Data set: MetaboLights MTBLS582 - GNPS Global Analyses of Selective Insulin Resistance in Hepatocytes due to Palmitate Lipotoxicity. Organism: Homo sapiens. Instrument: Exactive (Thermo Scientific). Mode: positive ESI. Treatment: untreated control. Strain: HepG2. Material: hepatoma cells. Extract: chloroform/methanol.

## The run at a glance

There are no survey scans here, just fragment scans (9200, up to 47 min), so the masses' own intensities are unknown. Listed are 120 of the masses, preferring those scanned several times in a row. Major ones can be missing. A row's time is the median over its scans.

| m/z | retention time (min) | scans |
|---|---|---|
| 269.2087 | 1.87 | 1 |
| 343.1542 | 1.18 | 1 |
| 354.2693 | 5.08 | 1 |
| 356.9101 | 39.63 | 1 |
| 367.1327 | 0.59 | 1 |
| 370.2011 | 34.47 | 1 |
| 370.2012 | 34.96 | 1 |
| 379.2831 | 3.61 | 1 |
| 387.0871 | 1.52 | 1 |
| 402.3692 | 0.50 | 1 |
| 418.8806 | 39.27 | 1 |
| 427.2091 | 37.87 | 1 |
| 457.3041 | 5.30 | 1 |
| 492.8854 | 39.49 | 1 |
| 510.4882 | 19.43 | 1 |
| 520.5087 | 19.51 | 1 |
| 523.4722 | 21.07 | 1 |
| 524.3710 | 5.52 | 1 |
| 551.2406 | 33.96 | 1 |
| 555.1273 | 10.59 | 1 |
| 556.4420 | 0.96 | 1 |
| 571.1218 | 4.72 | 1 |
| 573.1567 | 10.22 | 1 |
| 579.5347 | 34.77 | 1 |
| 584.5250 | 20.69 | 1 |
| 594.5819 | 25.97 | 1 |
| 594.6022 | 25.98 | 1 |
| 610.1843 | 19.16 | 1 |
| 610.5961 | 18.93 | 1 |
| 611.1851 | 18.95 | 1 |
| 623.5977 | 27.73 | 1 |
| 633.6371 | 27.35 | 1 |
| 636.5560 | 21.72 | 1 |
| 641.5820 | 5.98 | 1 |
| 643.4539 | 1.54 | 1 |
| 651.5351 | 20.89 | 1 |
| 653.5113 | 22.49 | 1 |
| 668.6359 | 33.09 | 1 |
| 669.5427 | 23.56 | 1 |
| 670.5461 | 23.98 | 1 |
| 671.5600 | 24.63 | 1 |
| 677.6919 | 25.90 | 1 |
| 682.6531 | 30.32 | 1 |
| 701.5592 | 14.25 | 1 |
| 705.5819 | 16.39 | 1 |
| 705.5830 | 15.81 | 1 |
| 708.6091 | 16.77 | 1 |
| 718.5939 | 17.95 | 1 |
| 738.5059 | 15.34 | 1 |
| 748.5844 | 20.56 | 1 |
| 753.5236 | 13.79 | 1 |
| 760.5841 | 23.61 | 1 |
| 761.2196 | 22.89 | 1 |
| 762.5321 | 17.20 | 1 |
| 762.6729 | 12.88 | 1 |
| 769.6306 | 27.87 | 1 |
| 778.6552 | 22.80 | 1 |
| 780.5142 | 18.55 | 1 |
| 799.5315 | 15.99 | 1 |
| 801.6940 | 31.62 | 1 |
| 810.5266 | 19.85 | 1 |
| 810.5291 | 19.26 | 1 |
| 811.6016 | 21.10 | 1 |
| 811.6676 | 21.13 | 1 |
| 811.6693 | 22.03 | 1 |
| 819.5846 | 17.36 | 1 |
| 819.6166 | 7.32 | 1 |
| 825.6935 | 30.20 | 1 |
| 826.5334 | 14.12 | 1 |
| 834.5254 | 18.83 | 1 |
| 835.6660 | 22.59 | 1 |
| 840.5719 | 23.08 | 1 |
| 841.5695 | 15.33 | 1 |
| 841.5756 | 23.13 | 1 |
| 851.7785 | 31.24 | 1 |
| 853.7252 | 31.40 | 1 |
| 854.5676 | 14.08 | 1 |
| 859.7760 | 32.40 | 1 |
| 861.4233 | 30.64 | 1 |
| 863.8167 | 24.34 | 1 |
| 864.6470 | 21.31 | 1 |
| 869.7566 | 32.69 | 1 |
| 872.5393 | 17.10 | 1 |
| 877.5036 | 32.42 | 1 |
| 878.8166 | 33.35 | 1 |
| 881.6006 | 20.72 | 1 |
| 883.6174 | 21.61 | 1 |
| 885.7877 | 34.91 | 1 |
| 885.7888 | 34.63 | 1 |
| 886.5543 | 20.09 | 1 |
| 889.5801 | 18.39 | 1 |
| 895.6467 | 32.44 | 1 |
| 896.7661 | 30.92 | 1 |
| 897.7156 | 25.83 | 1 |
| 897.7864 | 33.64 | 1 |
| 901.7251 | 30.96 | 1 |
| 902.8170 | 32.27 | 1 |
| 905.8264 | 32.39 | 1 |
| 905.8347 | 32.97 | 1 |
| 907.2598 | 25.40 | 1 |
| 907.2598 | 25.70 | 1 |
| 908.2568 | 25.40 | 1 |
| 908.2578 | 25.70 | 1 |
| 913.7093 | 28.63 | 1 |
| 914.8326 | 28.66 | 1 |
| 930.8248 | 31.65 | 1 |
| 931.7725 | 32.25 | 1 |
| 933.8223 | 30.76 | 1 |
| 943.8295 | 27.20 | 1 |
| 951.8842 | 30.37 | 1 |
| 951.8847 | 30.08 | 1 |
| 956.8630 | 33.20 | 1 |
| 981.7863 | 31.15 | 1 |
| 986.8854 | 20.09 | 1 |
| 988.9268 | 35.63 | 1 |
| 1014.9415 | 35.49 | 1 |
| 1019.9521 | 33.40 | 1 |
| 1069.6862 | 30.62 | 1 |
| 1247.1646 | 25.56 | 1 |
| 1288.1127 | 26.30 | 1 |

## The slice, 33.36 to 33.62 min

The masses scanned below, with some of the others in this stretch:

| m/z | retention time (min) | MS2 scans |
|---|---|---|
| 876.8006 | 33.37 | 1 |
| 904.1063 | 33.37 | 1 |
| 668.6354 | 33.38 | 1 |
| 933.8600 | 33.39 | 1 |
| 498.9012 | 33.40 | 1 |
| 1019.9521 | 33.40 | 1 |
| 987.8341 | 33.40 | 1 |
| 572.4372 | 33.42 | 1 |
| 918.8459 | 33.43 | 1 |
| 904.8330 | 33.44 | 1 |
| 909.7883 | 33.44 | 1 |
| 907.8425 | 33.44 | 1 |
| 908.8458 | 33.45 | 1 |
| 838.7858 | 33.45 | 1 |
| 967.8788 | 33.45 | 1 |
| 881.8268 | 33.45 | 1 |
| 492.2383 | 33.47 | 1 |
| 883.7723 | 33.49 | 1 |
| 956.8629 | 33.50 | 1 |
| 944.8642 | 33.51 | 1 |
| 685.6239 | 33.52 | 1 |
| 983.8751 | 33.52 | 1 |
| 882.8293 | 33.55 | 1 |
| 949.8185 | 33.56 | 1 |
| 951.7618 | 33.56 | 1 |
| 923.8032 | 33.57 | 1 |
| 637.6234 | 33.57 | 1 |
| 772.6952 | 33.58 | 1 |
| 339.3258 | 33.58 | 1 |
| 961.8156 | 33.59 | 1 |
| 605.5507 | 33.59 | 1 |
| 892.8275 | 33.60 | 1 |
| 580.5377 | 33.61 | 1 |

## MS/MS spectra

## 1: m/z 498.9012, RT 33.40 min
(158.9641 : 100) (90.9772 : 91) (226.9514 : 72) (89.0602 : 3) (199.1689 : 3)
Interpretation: Likely salt cluster ion. Confidence 0.96.

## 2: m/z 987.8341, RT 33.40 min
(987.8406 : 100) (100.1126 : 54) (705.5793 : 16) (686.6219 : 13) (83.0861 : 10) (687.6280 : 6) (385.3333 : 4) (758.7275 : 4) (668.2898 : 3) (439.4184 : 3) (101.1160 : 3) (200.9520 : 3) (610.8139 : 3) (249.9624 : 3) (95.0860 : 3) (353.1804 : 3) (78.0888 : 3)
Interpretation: Fragments with one fitting formula: 100.1126 C6H14N+, 95.0860 C7H11+, 83.0861 C6H11+.

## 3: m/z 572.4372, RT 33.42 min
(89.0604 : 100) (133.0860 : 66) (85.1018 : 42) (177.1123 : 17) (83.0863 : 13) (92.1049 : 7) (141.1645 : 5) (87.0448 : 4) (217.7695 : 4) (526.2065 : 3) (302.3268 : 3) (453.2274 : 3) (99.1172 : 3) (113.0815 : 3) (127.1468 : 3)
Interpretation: Tentatively CCCCCCCCCCOCCOCCOCCOCCOCCOCCOCCOCCOCCO or a related isomer (C28H58O10, [M+NH4]+). Confidence 0.52.
Possible structures for C28H58O10 [M+NH4]+ (probability): CCCCCCCCCCOCCOCCOCCOCCOCCOCCOCCOCCOCCO 32%; CC(C)CCCCCCCOCCOCCOCCOCCOCCOCCOCCOCCOCCO 4%; none of these 64%

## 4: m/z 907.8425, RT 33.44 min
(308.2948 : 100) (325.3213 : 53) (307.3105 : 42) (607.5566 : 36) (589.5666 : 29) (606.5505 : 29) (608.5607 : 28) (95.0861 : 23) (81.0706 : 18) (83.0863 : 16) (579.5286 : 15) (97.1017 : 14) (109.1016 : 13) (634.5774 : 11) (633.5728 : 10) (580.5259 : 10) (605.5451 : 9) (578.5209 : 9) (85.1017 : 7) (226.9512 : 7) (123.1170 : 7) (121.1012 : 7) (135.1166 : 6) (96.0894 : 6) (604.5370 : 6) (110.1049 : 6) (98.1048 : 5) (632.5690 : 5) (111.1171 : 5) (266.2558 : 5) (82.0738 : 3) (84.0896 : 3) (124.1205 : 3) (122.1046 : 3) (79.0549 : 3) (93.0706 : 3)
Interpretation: Tentative composition C56H111N2O6+. Another ion of the same compound would help confirm this.

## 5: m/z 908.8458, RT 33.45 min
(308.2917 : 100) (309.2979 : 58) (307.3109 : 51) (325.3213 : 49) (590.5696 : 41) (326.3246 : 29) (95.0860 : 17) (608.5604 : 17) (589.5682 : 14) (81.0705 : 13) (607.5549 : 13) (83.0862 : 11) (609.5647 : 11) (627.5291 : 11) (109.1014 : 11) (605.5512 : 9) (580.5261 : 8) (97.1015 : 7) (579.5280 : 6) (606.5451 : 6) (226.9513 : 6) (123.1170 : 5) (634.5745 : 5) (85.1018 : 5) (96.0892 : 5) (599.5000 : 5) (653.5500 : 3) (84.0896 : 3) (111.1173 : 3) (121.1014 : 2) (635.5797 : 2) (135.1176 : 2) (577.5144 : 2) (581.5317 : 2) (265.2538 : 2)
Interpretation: Fragments with one fitting formula: 109.1014 C8H13+, 97.1015 C7H13+, 95.0860 C7H11+, 83.0862 C6H11+, 81.0705 C6H9+.

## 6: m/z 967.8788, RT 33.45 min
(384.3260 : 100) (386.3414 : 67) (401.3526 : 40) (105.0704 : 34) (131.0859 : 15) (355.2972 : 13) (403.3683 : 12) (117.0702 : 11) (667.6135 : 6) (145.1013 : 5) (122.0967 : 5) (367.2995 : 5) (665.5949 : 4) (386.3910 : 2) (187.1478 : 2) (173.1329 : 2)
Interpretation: Fragments with one fitting formula: 145.1013 C11H13+, 131.0859 C10H11+, 117.0702 C9H9+, 105.0704 C8H9+.

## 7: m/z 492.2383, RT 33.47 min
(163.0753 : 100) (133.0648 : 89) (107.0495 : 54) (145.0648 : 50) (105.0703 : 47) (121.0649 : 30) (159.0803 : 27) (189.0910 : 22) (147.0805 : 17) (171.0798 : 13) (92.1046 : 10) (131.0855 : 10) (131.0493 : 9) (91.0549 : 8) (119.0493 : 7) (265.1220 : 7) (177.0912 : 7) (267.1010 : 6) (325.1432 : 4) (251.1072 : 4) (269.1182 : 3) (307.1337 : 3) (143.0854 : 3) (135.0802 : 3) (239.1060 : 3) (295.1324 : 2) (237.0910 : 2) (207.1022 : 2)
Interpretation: Assigned ions: 163.0753 C10H11O2+, 145.0648 C10H9O+, 133.0648 C9H9O+, 107.0495 C7H7O+. C29H34NO6+; most likely C29H30O6 as [M+NH4]+. No structure assigned. Confidence 0.98. Class: Benzene and substituted derivatives.
Possible structures for C29H30O6 [M+NH4]+ (probability): c1ccc(OCC2CO2)c(Cc2cccc(Cc3ccccc3OCC3CO3)c2OCC2CO2)c1 9%; CC(c1ccc(OCC2CO2)cc1)(c1ccc(OCC2CO2)cc1)c1ccc(OCC2CO2)cc1 6%; c1cc(OCC2CO2)ccc1Cc1ccc(Cc2ccc(OCC3CO3)cc2)c(OCC2CO2)c1 4%; none of these 81%

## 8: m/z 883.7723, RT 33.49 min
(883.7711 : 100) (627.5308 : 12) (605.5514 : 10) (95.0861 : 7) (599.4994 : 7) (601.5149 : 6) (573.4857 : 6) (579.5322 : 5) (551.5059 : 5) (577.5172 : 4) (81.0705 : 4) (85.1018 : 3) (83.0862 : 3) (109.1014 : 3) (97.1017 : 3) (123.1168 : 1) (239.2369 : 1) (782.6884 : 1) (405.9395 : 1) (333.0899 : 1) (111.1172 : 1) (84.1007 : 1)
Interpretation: Assigned product ions: 577.5172 C35H70NaO4+, 551.5059 C35H67O4+, 95.0861 C7H11+, 85.1018 C6H13+, 83.0862 C6H11+, 81.0705 C6H9+. The ion is C55H104NaO6+. Confidence 0.96. Class: Glycerolipids.

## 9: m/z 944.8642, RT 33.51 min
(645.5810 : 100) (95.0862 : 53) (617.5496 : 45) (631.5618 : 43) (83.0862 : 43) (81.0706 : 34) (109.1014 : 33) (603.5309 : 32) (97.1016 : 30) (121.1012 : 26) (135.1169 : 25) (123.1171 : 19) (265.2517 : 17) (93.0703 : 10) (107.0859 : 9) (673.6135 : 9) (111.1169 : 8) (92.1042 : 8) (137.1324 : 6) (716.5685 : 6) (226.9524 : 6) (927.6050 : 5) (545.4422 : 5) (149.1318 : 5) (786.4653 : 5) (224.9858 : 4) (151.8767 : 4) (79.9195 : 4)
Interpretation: The ion is C60H114NO6+. Confidence 0.99.

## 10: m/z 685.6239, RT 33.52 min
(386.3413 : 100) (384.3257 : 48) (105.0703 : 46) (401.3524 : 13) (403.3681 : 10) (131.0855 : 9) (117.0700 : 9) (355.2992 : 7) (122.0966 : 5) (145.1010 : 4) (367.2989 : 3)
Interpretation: Assigned product ions: 145.1010 C11H13+, 131.0855 C10H11+, 122.0966 C8H12N+, 117.0700 C9H9+, 105.0703 C8H9+. Tentative composition C44H81N2O3+.

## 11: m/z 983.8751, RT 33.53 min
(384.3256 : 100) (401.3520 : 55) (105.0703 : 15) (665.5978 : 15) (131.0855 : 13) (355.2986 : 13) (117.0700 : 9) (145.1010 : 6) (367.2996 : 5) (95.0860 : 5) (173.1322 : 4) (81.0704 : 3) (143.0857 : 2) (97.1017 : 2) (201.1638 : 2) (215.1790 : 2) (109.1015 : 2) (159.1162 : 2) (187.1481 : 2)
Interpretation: Fragments with one fitting formula: 117.0700 C9H9+, 105.0703 C8H9+.

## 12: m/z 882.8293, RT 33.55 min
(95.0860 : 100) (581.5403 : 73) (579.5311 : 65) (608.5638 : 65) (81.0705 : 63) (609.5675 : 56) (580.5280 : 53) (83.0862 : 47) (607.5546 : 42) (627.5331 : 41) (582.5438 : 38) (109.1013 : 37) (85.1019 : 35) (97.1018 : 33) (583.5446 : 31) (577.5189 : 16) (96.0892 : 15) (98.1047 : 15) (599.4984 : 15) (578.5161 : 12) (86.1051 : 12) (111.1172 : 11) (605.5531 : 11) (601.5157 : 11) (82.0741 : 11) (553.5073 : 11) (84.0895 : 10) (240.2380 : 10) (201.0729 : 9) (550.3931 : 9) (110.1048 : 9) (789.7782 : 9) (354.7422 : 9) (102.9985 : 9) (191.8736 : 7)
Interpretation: Fragments with one fitting formula: 109.1013 C8H13+, 95.0860 C7H11+, 85.1019 C6H13+, 83.0862 C6H11+, 81.0705 C6H9+.

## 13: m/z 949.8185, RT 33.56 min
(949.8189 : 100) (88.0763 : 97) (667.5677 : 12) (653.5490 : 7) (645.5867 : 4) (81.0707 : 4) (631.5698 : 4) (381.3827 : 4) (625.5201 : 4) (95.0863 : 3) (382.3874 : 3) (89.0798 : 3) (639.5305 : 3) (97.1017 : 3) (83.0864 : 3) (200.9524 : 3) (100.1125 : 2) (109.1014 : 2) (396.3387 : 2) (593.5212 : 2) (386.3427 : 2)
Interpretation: Tentative composition C60H110NaO6+. Another ion of the same compound would help confirm this.

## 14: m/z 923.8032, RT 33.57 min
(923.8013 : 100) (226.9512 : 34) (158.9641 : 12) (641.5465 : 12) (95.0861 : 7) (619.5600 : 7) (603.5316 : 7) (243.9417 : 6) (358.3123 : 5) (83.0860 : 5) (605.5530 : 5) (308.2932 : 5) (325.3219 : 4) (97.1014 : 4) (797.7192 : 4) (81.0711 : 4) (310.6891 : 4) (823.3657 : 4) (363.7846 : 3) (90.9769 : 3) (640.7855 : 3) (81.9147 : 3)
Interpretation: Fragments with one fitting formula: 97.1014 C7H13+, 95.0861 C7H11+, 83.0860 C6H11+.

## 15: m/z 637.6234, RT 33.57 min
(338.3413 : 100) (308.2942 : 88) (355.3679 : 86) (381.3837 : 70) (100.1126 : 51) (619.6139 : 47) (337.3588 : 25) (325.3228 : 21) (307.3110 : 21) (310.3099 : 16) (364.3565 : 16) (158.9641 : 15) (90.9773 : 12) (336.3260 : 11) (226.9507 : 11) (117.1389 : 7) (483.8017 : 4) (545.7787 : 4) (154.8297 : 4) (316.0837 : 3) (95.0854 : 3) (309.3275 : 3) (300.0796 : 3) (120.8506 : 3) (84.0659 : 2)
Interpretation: Assigned product ions: 337.3588 C22H45N2+, 100.1126 C6H14N+. C40H81N2O3+; most likely C40H80N2O3 as [M+H]+. No structure assigned.

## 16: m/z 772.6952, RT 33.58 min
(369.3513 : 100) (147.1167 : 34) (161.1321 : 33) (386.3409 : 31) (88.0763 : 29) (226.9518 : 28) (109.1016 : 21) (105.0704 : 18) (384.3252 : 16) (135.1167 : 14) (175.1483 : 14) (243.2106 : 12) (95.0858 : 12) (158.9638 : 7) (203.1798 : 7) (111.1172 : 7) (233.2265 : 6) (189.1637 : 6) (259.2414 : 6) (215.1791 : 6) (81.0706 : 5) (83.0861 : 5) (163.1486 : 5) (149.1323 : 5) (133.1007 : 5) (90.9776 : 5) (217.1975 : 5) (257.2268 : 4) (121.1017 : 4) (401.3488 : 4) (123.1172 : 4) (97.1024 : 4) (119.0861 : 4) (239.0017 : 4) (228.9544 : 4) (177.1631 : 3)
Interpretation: Fragments: 161.1321 C12H17+, 147.1167 C11H15+. The ion is C53H90NO2+.

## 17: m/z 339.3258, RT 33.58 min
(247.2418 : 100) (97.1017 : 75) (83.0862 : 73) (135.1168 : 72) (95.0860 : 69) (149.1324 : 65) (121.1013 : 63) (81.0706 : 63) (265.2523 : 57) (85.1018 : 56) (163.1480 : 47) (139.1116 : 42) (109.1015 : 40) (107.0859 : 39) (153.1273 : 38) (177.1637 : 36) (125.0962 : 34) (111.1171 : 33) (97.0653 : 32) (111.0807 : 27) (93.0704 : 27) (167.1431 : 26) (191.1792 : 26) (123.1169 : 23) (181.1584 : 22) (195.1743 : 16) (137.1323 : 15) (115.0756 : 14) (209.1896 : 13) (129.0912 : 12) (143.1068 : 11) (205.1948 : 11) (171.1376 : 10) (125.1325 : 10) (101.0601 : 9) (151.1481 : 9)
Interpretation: Fragment formulas: 149.1324 C11H17+, 135.1168 C10H15+, 121.1013 C9H13+, 97.1017 C7H13+, 95.0860 C7H11+, 83.0862 C6H11+. The ion is C22H43O2+. Confidence 1.00. Class: Fatty Acyls.

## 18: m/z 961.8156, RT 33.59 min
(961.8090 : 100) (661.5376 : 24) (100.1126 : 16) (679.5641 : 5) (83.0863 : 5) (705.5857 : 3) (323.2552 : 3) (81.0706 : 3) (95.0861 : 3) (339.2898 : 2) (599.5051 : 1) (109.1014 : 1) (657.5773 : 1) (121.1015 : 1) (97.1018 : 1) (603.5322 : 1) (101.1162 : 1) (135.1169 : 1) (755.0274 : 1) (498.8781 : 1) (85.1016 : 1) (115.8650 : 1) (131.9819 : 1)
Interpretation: Fragments with one fitting formula: 109.1014 C8H13+, 100.1126 C6H14N+, 95.0861 C7H11+, 83.0863 C6H11+, 81.0706 C6H9+.

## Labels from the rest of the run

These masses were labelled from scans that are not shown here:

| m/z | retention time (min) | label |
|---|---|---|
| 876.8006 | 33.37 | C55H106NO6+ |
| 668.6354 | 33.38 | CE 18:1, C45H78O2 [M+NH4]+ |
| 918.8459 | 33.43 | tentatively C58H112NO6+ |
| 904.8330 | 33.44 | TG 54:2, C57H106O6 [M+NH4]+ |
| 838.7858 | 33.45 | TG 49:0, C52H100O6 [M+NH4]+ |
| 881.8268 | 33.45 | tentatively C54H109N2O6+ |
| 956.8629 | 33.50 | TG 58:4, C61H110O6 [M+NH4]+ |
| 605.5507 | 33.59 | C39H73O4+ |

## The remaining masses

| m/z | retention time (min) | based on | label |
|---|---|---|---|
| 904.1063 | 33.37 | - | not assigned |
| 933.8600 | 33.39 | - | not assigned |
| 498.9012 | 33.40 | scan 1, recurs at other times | probably a salt cluster ion (perhaps background, or a peak's tail) |
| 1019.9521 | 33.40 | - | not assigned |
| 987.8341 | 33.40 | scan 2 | not assigned |
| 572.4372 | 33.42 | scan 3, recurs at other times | tentatively CCCCCCCCCCOCCOCCOCCOCCOCCOCCOCCOCCOCCO or an isomer, C28H58O10 [M+NH4]+, usually a lab contaminant (perhaps background, or a peak's tail) |
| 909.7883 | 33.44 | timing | probably [M+Na]+ of the molecule that gives 904.8330 (TG 54:2) |
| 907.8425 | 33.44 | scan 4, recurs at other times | tentatively C56H111N2O6+ (perhaps background, or a peak's tail) |
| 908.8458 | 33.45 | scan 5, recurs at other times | not assigned (perhaps background, or a peak's tail) |
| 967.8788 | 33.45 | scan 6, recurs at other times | not assigned (perhaps background, or a peak's tail) |
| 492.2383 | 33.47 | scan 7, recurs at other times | probably C29H30O6 [M+NH4]+ (perhaps background, or a peak's tail) |
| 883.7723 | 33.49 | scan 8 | C55H104NaO6+ |
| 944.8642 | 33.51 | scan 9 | C60H114NO6+ |
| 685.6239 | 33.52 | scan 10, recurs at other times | tentatively C44H81N2O3+ (perhaps background, or a peak's tail) |
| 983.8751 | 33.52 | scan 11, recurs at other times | not assigned (perhaps background, or a peak's tail) |
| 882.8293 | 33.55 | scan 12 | not assigned |
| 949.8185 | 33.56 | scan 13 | tentatively C60H110NaO6+ |
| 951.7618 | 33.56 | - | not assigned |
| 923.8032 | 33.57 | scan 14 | not assigned |
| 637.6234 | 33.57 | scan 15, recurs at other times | probably C40H80N2O3 [M+H]+ (perhaps background, or a peak's tail) |
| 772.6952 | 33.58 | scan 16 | probably C53H90NO2+ |
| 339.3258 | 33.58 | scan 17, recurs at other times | C22H43O2+ (perhaps background, or a peak's tail) |
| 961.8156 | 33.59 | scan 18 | not assigned |
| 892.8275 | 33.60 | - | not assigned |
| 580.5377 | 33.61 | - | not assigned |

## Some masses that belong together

- At 33.44 min, 2 masses probably come from one molecule, TG 54:2 (C57H106O6): 904.8330 [M+NH4]+ and 909.7883 [M+Na]+.